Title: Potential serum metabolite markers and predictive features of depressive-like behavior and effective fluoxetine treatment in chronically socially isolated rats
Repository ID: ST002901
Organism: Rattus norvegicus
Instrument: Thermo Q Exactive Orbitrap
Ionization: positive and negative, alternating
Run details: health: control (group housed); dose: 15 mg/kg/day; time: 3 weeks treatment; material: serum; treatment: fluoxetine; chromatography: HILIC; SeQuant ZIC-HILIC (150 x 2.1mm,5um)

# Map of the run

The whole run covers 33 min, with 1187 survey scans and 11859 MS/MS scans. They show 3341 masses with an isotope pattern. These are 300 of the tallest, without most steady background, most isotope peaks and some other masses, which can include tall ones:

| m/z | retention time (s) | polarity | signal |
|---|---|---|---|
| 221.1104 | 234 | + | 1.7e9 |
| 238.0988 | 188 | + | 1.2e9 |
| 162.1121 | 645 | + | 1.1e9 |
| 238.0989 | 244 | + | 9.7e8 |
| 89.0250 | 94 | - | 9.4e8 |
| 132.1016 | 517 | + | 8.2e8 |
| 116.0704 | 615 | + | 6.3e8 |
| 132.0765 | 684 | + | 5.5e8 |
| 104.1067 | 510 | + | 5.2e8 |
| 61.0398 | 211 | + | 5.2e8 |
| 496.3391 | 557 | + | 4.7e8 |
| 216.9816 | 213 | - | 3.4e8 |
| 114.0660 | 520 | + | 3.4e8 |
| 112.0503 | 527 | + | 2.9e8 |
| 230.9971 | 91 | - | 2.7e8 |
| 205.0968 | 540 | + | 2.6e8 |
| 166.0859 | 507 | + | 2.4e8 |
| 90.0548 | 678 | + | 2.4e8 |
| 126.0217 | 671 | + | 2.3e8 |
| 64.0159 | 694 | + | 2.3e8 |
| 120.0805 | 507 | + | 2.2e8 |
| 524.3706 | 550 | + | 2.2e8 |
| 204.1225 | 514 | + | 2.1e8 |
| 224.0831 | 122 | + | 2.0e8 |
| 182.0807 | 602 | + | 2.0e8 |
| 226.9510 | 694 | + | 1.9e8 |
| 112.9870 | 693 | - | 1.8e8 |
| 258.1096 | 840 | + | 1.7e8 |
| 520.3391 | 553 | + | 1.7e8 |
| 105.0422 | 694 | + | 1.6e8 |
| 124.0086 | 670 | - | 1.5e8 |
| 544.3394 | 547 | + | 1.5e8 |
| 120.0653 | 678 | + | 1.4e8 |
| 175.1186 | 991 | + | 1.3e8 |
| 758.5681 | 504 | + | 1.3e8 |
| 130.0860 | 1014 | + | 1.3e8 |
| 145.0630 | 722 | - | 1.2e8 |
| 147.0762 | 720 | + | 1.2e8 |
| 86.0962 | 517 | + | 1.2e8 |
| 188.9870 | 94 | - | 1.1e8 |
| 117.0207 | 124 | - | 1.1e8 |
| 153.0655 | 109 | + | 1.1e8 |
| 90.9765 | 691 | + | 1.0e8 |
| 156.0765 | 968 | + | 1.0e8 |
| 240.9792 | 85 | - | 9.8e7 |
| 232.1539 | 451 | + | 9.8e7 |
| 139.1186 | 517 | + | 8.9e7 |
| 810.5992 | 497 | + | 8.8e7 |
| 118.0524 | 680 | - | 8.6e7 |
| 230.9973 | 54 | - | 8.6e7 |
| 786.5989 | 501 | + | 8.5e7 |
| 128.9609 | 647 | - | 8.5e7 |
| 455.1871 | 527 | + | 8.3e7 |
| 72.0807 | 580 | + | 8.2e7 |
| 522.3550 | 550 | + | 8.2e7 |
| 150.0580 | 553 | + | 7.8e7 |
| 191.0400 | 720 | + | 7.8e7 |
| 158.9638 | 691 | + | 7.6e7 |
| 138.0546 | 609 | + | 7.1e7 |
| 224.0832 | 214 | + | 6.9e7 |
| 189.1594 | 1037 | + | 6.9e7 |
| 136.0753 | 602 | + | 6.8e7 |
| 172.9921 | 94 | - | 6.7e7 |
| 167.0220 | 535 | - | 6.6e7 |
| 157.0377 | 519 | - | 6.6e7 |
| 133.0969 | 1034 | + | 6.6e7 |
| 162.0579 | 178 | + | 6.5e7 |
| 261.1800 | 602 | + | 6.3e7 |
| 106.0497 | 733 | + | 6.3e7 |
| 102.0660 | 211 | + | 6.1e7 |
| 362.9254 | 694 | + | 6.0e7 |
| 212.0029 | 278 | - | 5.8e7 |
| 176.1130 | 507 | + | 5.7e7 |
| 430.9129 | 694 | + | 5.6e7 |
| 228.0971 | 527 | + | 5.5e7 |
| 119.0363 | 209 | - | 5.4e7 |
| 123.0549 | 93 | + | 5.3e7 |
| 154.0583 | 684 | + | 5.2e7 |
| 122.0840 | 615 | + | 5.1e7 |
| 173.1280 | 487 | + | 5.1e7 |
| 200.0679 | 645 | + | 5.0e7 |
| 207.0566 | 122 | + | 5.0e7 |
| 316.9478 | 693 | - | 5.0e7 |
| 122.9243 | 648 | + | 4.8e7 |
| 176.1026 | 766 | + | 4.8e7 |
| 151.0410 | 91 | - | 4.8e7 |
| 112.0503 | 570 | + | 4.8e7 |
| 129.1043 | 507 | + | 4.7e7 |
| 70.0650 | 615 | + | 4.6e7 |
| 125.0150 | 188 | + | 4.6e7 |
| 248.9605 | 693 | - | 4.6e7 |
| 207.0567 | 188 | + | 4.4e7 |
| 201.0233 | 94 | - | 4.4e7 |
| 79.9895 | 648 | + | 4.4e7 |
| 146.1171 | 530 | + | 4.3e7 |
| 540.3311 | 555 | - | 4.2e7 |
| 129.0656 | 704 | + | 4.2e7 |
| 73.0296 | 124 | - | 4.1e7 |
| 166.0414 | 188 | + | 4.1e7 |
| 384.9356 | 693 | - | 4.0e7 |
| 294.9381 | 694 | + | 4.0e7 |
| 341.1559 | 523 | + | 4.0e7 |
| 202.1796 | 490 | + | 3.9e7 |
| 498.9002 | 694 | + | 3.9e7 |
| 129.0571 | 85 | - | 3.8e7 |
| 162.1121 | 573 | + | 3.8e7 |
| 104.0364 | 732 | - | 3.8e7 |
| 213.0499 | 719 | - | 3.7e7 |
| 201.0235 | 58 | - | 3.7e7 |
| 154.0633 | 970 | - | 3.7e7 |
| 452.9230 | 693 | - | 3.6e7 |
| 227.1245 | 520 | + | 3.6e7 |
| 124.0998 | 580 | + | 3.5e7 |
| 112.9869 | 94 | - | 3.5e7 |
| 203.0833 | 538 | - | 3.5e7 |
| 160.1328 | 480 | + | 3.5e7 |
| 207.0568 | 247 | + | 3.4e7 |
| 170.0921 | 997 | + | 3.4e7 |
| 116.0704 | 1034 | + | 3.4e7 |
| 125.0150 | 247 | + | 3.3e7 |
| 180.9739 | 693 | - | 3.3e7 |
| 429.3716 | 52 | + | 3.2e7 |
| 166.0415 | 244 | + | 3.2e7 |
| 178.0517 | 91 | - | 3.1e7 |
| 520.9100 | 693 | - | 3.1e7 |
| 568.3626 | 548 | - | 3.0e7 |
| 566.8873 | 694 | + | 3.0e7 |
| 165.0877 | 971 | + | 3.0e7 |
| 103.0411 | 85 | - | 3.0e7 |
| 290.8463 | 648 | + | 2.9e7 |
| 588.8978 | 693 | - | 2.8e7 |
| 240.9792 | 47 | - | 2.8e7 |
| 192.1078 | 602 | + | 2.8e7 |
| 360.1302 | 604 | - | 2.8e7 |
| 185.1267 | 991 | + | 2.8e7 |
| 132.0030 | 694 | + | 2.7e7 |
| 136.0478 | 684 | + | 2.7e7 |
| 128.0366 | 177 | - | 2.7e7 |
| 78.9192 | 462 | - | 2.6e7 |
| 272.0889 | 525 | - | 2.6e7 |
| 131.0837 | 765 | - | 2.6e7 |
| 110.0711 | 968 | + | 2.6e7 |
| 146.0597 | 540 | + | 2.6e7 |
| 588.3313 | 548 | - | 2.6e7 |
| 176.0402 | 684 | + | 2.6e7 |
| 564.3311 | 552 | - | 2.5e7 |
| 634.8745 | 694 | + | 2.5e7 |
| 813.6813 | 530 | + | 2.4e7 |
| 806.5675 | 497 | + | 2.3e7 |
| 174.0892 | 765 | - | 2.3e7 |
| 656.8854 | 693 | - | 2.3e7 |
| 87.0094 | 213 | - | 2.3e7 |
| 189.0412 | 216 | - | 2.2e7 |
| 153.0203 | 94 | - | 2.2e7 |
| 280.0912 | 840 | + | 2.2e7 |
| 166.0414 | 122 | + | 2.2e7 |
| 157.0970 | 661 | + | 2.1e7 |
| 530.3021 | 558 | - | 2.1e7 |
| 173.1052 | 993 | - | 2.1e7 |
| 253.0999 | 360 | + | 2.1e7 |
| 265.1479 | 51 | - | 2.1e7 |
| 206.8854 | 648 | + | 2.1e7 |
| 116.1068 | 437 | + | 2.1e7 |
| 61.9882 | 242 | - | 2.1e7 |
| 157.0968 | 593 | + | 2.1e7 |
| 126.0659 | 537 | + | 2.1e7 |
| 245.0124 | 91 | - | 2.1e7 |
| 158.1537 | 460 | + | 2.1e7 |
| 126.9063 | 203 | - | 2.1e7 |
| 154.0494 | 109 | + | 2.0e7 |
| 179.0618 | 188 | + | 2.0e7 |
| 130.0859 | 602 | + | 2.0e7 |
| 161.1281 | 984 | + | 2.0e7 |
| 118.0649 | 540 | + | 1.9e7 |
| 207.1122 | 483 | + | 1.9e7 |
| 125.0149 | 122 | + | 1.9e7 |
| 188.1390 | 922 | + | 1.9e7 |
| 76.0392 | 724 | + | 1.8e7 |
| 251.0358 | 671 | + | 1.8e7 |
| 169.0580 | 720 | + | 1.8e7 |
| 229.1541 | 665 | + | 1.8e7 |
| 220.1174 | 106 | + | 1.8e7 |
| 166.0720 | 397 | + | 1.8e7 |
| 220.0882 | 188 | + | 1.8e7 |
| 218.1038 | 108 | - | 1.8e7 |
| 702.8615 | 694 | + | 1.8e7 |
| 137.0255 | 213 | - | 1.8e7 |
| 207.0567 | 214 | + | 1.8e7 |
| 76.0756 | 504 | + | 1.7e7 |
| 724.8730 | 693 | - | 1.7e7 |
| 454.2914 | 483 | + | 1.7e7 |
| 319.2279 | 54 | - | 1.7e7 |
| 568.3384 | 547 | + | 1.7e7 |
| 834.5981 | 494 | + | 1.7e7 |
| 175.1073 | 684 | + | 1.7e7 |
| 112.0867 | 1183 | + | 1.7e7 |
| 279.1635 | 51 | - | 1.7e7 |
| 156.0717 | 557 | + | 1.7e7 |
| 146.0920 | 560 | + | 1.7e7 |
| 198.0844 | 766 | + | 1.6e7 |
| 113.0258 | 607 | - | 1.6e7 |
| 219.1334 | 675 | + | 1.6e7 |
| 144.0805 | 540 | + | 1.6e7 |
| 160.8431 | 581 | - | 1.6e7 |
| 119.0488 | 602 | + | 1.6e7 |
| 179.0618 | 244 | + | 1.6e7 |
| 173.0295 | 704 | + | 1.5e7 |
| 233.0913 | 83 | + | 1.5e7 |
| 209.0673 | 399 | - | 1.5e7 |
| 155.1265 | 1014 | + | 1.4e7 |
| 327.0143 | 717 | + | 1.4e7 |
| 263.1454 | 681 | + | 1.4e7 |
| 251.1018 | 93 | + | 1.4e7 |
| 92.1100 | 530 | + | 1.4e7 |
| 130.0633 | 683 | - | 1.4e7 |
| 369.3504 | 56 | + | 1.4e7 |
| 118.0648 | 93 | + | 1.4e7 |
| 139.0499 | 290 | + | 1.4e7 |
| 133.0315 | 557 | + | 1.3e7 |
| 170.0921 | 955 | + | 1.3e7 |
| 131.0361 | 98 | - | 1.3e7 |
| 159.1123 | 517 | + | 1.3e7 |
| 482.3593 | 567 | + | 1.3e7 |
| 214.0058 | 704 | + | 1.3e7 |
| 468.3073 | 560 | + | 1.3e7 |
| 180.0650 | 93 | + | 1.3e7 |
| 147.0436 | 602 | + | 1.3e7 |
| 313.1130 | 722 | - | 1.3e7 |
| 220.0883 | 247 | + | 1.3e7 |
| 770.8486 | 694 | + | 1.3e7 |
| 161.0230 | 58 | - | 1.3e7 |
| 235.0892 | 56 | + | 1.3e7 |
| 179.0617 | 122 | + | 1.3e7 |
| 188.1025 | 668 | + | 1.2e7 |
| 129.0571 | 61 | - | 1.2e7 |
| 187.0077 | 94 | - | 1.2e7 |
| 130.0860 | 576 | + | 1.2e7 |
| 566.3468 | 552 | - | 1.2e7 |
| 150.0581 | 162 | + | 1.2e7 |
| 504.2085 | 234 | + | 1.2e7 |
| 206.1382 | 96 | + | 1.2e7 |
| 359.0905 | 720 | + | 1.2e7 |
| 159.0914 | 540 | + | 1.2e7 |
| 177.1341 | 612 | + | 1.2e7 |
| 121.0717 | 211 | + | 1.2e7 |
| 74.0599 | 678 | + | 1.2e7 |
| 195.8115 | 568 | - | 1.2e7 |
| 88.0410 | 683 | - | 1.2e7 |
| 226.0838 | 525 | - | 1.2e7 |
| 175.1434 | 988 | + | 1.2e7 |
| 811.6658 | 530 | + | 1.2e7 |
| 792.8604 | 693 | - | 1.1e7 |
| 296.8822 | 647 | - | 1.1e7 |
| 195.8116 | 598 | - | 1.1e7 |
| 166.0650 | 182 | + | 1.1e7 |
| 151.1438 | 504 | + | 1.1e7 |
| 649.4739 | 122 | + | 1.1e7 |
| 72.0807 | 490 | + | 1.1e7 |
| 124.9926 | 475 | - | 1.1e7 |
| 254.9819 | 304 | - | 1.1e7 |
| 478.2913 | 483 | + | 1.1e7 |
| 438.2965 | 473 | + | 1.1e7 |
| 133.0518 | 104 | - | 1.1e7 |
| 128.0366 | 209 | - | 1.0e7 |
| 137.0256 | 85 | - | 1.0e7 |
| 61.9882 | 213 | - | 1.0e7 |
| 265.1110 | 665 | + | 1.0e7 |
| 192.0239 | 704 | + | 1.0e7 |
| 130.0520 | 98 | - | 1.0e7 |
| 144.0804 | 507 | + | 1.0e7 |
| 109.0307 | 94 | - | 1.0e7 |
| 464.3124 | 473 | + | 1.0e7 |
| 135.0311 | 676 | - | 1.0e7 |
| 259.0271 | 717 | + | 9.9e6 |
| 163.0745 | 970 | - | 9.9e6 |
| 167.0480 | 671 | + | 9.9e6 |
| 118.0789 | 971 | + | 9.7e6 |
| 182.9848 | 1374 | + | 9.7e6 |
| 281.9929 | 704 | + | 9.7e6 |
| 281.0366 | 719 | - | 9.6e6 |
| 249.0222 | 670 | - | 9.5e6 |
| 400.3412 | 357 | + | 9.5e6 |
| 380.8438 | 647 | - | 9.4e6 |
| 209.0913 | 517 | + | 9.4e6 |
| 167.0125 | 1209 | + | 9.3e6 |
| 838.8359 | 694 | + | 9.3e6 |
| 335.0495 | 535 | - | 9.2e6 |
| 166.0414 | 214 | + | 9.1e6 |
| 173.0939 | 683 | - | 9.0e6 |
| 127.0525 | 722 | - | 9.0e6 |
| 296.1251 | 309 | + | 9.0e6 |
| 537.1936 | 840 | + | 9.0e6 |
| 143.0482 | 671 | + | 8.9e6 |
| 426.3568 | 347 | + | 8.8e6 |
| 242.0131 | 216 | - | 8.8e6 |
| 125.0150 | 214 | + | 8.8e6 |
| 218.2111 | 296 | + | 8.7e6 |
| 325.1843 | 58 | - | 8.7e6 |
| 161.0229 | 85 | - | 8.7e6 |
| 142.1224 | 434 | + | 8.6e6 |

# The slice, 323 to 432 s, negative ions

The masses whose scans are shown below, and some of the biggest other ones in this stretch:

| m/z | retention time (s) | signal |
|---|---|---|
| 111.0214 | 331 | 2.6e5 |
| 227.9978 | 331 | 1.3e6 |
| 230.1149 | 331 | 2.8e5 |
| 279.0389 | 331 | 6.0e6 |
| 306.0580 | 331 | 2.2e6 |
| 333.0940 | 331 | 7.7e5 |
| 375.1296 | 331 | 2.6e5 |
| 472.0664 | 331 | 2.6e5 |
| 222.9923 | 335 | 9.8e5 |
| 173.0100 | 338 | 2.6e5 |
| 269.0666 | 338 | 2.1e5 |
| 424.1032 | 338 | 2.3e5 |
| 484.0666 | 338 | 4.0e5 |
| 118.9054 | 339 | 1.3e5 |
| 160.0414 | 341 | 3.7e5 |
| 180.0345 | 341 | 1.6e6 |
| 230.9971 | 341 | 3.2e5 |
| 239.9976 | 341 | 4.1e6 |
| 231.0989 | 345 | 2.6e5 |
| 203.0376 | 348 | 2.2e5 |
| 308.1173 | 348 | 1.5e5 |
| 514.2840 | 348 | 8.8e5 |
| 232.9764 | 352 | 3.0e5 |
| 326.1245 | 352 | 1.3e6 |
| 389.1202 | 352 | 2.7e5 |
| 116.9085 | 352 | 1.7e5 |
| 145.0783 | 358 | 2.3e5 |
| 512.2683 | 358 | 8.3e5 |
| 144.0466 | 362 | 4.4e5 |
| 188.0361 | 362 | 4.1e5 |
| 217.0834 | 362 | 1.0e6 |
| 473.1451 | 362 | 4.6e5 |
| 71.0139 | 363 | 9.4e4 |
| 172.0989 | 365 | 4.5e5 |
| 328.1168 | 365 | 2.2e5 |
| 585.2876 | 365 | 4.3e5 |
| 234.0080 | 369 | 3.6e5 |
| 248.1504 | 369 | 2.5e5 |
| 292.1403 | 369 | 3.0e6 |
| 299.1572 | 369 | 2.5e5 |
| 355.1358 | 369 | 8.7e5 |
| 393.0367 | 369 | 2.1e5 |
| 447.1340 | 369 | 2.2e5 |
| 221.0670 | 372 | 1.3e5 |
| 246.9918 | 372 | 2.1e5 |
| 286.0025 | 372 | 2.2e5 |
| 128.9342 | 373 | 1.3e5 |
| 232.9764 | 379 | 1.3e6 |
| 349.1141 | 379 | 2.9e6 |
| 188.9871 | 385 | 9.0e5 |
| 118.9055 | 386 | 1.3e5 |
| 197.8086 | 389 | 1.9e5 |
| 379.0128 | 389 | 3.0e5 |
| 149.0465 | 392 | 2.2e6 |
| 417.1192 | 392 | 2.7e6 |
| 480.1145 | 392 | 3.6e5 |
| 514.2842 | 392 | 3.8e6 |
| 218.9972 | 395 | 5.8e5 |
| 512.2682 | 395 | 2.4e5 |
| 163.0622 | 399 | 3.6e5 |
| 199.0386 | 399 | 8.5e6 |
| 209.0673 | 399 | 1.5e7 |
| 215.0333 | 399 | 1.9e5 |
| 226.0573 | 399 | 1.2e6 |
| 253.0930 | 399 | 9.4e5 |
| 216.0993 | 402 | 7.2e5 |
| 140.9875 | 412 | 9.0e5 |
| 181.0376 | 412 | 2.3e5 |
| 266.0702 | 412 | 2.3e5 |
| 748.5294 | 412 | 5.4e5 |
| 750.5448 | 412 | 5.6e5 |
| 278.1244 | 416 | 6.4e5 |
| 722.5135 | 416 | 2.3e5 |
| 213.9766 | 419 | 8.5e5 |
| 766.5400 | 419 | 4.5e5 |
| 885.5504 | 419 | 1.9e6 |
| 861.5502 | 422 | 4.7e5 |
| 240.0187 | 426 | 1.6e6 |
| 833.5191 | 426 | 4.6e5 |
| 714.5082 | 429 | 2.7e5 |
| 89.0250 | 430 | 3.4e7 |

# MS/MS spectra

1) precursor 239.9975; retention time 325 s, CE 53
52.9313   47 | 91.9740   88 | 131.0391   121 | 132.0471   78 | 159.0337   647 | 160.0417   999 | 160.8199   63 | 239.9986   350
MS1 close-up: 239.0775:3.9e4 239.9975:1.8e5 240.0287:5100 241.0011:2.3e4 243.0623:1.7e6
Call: Best ion formula, uncertain: C9H6NO5S-. Estimated probability 0.81.
Annotated peaks:
- 159.0337 C9H5NO2-•
- 160.0417 C9H6NO2-
- 239.9986 C9H6NO5S- precursor

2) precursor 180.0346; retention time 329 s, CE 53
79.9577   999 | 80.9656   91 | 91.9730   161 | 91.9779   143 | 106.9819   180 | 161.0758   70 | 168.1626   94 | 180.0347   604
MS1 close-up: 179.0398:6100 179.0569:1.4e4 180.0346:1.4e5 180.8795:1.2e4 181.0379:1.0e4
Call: Ion C5H10NO4S-, likely [M-H]- of C5H11NO4S; structure open. Estimated probability 0.82.
Annotated peaks:
- 80.9656 HO3S-
- 106.9819 C2H3O3S-
- 180.0347 C5H10NO4S- precursor
Chance of each structure for C5H11NO4S [M-H]-:
- 2-(propanoylamino)ethanesulfonic acid, CCC(=O)NCCS(=O)(=O)O, p=5%
- Acamprosate, CC(=O)NCCCS(=O)(=O)O, p=5%
- not listed, p=90%

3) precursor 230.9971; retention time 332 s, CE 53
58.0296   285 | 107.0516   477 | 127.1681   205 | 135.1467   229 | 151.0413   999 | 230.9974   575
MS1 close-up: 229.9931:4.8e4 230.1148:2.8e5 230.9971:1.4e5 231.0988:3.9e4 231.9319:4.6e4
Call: Ion C8H7O6S-, likely [M-H]- of C8H8O6S; structure open. A better scan would help confirm this. Estimated probability 0.73.
Annotated peaks:
- 107.0516 C7H7O-
- 151.0413 C8H7O3-
- 230.9974 C8H7O6S- precursor

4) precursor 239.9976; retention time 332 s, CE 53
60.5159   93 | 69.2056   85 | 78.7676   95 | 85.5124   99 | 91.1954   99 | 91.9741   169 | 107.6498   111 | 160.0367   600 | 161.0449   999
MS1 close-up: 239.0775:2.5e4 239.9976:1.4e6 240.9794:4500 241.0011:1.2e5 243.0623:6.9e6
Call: Best ion formula, uncertain: C9H6NO5S-. A better scan would help confirm this. Some main peaks are unassigned, so the spectrum may be mixed.

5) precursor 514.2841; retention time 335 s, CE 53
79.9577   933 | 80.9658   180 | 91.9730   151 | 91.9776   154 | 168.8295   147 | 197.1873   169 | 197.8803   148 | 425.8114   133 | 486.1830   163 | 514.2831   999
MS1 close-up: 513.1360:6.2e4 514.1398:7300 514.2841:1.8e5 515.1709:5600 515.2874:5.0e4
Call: Ion C26H44NO7S-, likely [M-H]- of C26H45NO7S; structure open. Estimated probability 0.72.
Annotated peaks:
- 80.9658 HO3S-
- 514.2831 C26H44NO7S- precursor
Chance of each structure for C26H45NO7S [M-H]-:
- CC(CCC(=O)NCCS(=O)(=O)O)C1CCC2C3(O)CCC4CC(O)CCC4(C)C3CC(O)C12C, p=9%
- taurohyocholic acid, CC(CCC(=O)NCCS(=O)(=O)O)C1CCC2C3C(O)C(O)C4CC(O)CCC4(C)C3CCC12C, p=3%
- not listed, p=88%

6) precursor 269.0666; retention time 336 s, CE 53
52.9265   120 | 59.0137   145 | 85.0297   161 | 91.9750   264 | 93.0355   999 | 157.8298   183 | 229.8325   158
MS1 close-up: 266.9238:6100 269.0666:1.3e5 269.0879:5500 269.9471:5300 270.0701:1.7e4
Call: Best ion formula, uncertain: C12H13O7-. Estimated probability 0.54.
Annotated peaks:
- 59.0137 C2H3O2-
- 85.0297 C4H5O2-
- 93.0355 C6H5O-
Chance of each structure for C12H14O7 [M-H]-:
- Phenyl glucuronide, O=C(O)C1OC(Oc2ccccc2)C(O)C(O)C1O, p=11%
- O=C(Oc1ccccc1)C1OC(O)C(O)C(O)C1O, p=7%
- O=C(O)c1ccc(OC2OC(CO)C(O)C2O)cc1, p=5%
- not listed, p=77%

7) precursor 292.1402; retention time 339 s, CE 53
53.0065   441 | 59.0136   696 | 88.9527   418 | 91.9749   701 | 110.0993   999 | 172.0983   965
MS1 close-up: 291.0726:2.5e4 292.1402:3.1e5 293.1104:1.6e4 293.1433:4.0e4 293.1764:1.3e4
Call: Best ion formula, uncertain: C12H22NO7-. A better scan would help confirm this. Estimated probability 0.81.
Annotated peaks:
- 59.0136 C2H3O2-
- 172.0983 C8H14NO3-

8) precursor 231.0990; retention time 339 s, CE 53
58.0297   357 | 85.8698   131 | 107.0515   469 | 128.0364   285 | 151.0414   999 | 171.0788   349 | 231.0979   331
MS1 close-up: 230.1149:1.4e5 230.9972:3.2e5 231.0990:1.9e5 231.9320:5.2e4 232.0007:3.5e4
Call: Mass differences fit C2H4O2 to 171.0788. The spectrum may be mixed.

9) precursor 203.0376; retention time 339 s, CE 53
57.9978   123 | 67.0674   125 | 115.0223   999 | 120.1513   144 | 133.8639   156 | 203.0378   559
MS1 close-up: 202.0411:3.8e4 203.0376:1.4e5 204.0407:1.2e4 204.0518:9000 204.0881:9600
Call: Formula candidates: C8H11O4S-, score 0.50. Top candidate: [M-H]- of C8H12O4S.

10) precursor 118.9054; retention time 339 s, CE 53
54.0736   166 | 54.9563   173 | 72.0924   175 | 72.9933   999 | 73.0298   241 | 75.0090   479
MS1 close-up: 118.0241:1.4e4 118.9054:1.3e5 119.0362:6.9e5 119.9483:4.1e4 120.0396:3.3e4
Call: No confident match or formula. The spectrum may be mixed.

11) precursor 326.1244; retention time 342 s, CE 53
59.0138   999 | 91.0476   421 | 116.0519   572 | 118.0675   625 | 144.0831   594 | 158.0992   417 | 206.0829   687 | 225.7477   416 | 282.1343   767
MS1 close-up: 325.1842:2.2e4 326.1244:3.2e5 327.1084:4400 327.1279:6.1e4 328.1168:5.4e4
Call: Best ion formula, uncertain: C15H20NO7-. A better scan would help confirm this. Estimated probability 0.69.
Annotated peaks:
- 59.0138 C2H3O2-
- 116.0519 C8H6N-
- 118.0675 C8H8N-
- 144.0831 C10H10N-
- 206.0829 C11H12NO3-

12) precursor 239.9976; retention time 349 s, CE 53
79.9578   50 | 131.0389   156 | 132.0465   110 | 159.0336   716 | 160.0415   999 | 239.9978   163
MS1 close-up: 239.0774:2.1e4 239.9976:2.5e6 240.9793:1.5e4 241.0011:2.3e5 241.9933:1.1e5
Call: Best ion formula, uncertain: C9H6NO5S-. Estimated probability 0.81.
Annotated peaks:
- 131.0389 C8H5NO-•
- 132.0465 C8H6NO-
- 159.0336 C9H5NO2-•
- 160.0415 C9H6NO2-
- 239.9978 C9H6NO5S- precursor

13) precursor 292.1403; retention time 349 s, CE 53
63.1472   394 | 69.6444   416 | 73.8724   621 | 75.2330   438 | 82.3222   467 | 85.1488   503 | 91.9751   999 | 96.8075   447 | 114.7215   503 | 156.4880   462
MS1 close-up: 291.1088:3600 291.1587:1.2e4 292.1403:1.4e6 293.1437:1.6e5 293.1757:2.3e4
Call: Best ion formula, uncertain: C12H22NO7-. A better scan would help confirm this. Some main peaks are unassigned, so the spectrum may be mixed.

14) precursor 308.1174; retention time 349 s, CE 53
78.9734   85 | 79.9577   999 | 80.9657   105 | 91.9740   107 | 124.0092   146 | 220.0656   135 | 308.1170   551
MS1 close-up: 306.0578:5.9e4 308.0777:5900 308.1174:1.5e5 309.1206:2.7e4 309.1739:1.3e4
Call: Best ion formula, uncertain: C12H22NO6S-. Estimated probability 0.60.
Annotated peaks:
- 80.9657 HO3S-
- 220.0656 C8H14NO4S-
- 308.1170 C12H22NO6S- precursor

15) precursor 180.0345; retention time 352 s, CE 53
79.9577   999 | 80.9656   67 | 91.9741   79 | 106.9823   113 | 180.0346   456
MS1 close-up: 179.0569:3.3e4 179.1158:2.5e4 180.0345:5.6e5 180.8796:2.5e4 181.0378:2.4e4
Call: Likely inorganic or metal-containing ion. Estimated probability 0.80.

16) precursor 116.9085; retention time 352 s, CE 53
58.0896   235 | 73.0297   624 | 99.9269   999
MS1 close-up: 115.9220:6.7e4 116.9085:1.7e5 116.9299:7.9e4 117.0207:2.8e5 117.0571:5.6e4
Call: Likely inorganic or metal-containing ion. A better scan would help confirm this. Estimated probability 0.78. The spectrum may be mixed.

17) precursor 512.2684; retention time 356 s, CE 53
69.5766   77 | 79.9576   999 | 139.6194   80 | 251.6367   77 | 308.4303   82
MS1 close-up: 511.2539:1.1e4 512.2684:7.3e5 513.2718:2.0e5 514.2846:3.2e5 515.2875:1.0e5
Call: Ion C26H42NO7S-, likely [M-H]- of C26H43NO7S; structure open. Estimated probability 0.85. Class: Steroids and steroid derivatives. A better scan would help confirm this.
Chance of each structure for C26H43NO7S [M-H]-:
- CC(C=CC(=O)NCCS(=O)(=O)O)C1CCC2C3C(O)C(O)C4CC(O)CCC4(C)C3CCC12C, p=12%
- CC(CCC(=O)NCCS(=O)(=O)O)C1CCC2C3C(O)C=C4CC(O)CCC4(C)C3CC(O)C12C (in silico), p=3%
- not listed, p=85%

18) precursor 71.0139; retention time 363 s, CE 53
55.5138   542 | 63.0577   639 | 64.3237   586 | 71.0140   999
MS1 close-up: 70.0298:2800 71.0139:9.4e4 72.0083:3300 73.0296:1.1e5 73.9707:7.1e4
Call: Best ion formula, uncertain: C3H3O2-. This ion alone may not settle the call. Some main peaks are unassigned, so the spectrum may be mixed.

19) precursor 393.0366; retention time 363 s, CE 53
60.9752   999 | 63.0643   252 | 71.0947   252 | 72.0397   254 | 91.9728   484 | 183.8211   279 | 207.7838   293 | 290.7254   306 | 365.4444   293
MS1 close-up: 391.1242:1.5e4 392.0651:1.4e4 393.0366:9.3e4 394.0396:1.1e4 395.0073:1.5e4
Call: Likely inorganic or metal-containing ion. Estimated probability 0.65.

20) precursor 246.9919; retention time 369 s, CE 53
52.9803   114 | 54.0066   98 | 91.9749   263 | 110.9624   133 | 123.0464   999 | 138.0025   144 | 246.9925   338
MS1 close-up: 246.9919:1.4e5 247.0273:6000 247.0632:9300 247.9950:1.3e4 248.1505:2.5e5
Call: Ion C8H7O7S-, likely [M-H]- of C8H8O7S; structure open. A better scan would help confirm this. Estimated probability 0.89.
Annotated peaks:
- 123.0464 C7H7O2-
- 246.9925 C8H7O7S- precursor
Chance of each structure for C8H8O7S [M-H]-:
- 2-[4-hydroxy-3-(sulfooxy)phenyl]acetic acid, O=C(O)Cc1ccc(O)c(OS(=O)(=O)O)c1, p=10%
- Sulfonyloxydihydroxyphenylacetic acid, O=C(O)Cc1ccc(OS(=O)(=O)O)c(O)c1, p=7%
- not listed, p=83%

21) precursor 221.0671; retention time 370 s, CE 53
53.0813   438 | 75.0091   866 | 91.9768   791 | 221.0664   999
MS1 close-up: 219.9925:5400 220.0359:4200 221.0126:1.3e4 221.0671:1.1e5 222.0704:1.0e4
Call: Best ion formula, uncertain: C8H13O7-. A better scan would help confirm this.

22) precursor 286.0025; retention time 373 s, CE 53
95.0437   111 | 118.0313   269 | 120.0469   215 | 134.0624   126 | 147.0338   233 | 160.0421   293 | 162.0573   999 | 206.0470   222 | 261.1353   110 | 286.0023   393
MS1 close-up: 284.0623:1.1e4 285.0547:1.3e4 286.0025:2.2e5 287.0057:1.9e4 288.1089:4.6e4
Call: Ion C10H8NO7S-, likely [M-H]- of C10H9NO7S; structure open. Estimated probability 0.71.
Annotated peaks:
- 134.0624 C8H8NO-
- 147.0338 C8H5NO2-•
- 162.0573 C9H8NO2-
- 206.0470 C10H8NO4-
- 286.0023 C10H8NO7S- precursor
Chance of each structure for C10H9NO7S [M-H]-:
- O=C(O)CC1C(=O)Nc2ccc(OS(=O)(=O)O)cc21 (in silico), p=14%
- not listed, p=86%

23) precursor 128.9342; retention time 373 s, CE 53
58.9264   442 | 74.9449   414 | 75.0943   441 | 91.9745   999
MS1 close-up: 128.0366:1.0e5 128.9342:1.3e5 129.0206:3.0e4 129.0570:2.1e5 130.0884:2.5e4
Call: Likely inorganic or metal-containing ion. Estimated probability 0.65. The spectrum may be mixed.

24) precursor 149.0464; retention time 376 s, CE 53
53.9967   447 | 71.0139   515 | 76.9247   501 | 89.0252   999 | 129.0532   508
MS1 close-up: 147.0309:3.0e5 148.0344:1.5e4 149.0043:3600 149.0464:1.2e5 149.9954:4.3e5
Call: Best ion formula, uncertain: C6H5N4O-. Some main peaks are unassigned, so the spectrum may be mixed.

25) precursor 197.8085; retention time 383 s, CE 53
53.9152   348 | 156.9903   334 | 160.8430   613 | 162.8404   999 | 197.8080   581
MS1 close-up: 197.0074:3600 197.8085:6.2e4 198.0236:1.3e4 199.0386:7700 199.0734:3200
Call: Likely inorganic or metal-containing ion. Estimated probability 0.65.

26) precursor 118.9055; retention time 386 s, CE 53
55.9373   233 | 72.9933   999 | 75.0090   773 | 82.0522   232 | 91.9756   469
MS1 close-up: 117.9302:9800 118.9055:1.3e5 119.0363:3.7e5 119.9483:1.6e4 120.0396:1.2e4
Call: Unknown. The spectrum may be mixed.

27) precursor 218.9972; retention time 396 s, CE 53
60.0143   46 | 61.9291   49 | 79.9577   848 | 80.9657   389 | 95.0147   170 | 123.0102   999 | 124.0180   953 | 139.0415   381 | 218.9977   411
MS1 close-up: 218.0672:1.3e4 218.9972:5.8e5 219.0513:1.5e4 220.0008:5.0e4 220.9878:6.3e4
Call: Ion C7H7O6S-, likely [M-H]- of C7H8O6S; structure open.

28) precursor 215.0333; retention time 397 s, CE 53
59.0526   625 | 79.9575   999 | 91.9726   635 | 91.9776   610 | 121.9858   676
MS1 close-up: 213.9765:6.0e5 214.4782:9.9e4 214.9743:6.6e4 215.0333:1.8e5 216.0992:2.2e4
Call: Likely inorganic or metal-containing ion. Estimated probability 0.65.

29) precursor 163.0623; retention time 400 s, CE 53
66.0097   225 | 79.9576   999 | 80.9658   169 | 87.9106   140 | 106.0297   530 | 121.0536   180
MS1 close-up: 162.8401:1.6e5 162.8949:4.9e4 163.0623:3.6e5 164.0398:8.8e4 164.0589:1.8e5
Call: Mass differences fit C2H2O to 121.0536.

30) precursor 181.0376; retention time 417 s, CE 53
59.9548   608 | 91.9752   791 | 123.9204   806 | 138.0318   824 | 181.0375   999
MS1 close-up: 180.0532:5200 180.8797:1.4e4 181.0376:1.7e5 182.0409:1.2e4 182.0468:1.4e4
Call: Likely inorganic or metal-containing ion. Estimated probability 0.65.

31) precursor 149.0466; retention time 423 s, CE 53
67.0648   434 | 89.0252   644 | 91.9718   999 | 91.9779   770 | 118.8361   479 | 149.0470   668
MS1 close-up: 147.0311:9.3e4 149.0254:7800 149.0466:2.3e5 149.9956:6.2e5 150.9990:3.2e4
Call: Best ion formula, uncertain: C6H5N4O-. Some main peaks are unassigned, so the spectrum may be mixed.

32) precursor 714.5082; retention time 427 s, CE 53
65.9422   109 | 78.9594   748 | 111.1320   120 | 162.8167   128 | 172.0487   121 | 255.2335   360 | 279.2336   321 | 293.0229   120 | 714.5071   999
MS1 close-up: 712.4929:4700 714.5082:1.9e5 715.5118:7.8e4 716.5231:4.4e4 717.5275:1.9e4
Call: Formula candidates: C39H73NO8P-, score 0.45.

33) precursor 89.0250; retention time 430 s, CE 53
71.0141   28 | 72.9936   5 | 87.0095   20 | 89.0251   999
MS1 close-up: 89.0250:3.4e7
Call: Ion C3H5O3-, likely [M-H]- of C3H6O3; structure open. Estimated probability 0.84.
Annotated peaks:
- 71.0141 C3H3O2-
- 72.9936 C2HO3-
- 89.0251 C3H5O3- precursor
Chance of each structure for C3H6O3 [M-H]-:
- Lactic acid, CC(O)C(=O)O, p=12%
- 1,1-dihydroxypropan-2-one, CC(=O)C(O)O, p=8%
- Dihydroxyacetone, O=C(CO)CO, p=6%
- prop-2-ene-1,1,2-triol, C=C(O)C(O)O, p=5%
- 3,3-dihydroxypropanal, O=CCC(O)O, p=4%
- not listed, p=65%

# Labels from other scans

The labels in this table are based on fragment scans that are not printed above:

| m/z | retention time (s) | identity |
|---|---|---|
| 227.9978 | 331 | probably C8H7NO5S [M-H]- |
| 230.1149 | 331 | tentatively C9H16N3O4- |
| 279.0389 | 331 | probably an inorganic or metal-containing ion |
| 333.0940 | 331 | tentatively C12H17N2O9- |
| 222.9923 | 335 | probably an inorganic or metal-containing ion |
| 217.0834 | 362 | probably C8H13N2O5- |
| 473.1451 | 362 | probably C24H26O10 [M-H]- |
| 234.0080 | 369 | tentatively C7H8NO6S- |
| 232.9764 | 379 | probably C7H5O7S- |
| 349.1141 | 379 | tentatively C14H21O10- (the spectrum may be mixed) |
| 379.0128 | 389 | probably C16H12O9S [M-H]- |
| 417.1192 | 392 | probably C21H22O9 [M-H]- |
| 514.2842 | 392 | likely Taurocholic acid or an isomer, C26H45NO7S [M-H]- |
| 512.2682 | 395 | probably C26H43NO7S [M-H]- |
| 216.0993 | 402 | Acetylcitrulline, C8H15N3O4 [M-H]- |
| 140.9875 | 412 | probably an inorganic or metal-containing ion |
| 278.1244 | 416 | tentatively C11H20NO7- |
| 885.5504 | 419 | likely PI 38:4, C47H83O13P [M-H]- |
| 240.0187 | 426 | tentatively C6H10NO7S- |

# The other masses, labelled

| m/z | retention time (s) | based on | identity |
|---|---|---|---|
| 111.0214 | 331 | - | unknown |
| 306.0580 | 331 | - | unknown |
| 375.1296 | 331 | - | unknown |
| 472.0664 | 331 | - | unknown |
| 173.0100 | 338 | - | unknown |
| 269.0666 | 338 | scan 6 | tentatively C12H13O7- |
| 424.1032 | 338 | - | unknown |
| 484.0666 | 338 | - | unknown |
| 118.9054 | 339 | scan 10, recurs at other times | unknown (perhaps background, or a peak's tail) |
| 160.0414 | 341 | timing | probably an in-source fragment of the molecule that gives 239.9976 (tentatively C9H6NO5S-) |
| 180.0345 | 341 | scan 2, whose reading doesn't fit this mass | unknown |
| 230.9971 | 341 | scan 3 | probably C8H8O6S [M-H]- |
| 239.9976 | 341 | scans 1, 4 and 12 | tentatively C9H6NO5S- |
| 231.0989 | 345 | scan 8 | unknown |
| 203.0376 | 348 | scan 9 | unknown |
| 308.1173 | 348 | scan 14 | tentatively C12H22NO6S- |
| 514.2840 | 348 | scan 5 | probably C26H45NO7S [M-H]- |
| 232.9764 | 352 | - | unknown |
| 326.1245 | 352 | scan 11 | tentatively C15H20NO7- |
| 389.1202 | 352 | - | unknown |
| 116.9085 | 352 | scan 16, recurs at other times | probably an inorganic or metal-containing ion (perhaps background, or a peak's tail) |
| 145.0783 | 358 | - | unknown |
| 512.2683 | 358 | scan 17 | probably C26H43NO7S [M-H]- |
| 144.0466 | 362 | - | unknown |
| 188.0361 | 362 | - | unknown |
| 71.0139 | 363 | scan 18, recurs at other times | tentatively C3H3O2- (the spectrum may be mixed) (perhaps background, or a peak's tail) |
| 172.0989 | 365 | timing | probably an in-source fragment of the molecule that gives 292.1403 (tentatively C12H23NO7) |
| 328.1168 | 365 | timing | probably [M+Cl]- of the molecule that gives 292.1403 (tentatively C12H23NO7) |
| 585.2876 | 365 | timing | probably [2M-H]- of the molecule that gives 292.1403 (tentatively C12H23NO7) |
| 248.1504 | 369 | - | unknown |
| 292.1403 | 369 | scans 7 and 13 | tentatively C12H22NO7-, which with 328.1168, 355.1358, 585.2876 and 172.0989 fits [M-H]- of C12H23NO7 |
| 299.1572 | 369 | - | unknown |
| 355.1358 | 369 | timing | probably [M+NO3]- of the molecule that gives 292.1403 (tentatively C12H23NO7) |
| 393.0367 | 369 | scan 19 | probably an inorganic or metal-containing ion |
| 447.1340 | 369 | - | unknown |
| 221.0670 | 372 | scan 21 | tentatively C8H13O7- |
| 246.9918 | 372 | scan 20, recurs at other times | probably C8H8O7S [M-H]- (perhaps background, or a peak's tail) |
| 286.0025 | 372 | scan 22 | probably C10H9NO7S [M-H]- |
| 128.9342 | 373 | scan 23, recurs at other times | probably an inorganic or metal-containing ion (perhaps background, or a peak's tail) |
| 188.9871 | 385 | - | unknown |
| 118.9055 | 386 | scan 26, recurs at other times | unknown (perhaps background, or a peak's tail) |
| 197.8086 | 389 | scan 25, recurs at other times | probably an inorganic or metal-containing ion (perhaps background, or a peak's tail) |
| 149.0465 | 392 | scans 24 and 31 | tentatively C6H5N4O- (the spectrum may be mixed) |
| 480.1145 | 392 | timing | probably [M+NO3]- of the molecule that gives 417.1192 (C21H22O9) |
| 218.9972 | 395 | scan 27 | probably C7H8O6S [M-H]- |
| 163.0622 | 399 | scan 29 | unknown |
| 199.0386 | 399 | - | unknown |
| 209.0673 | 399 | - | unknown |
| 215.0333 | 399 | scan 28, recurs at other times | probably an inorganic or metal-containing ion (perhaps background, or a peak's tail) |
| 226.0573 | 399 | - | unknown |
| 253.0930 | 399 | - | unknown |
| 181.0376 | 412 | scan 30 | probably an inorganic or metal-containing ion |
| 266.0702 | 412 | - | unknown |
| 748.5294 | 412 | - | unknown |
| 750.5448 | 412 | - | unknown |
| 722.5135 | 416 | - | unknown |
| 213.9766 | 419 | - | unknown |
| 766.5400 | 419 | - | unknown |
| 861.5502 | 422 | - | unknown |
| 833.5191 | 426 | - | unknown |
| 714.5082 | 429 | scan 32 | unknown |
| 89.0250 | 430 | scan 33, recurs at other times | probably C3H6O3 [M-H]- (perhaps background, or a peak's tail) |

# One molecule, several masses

- At 369 s, 5 masses probably come from one molecule, C12H23NO7: 292.1403 [M-H]-, 328.1168 [M+Cl]-, 355.1358 [M+NO3]-, 585.2876 [2M-H]- and 172.0989 fragment.
- At 392 s, 2 masses probably come from one molecule, C21H22O9: 417.1192 [M-H]- and 480.1145 [M+NO3]-.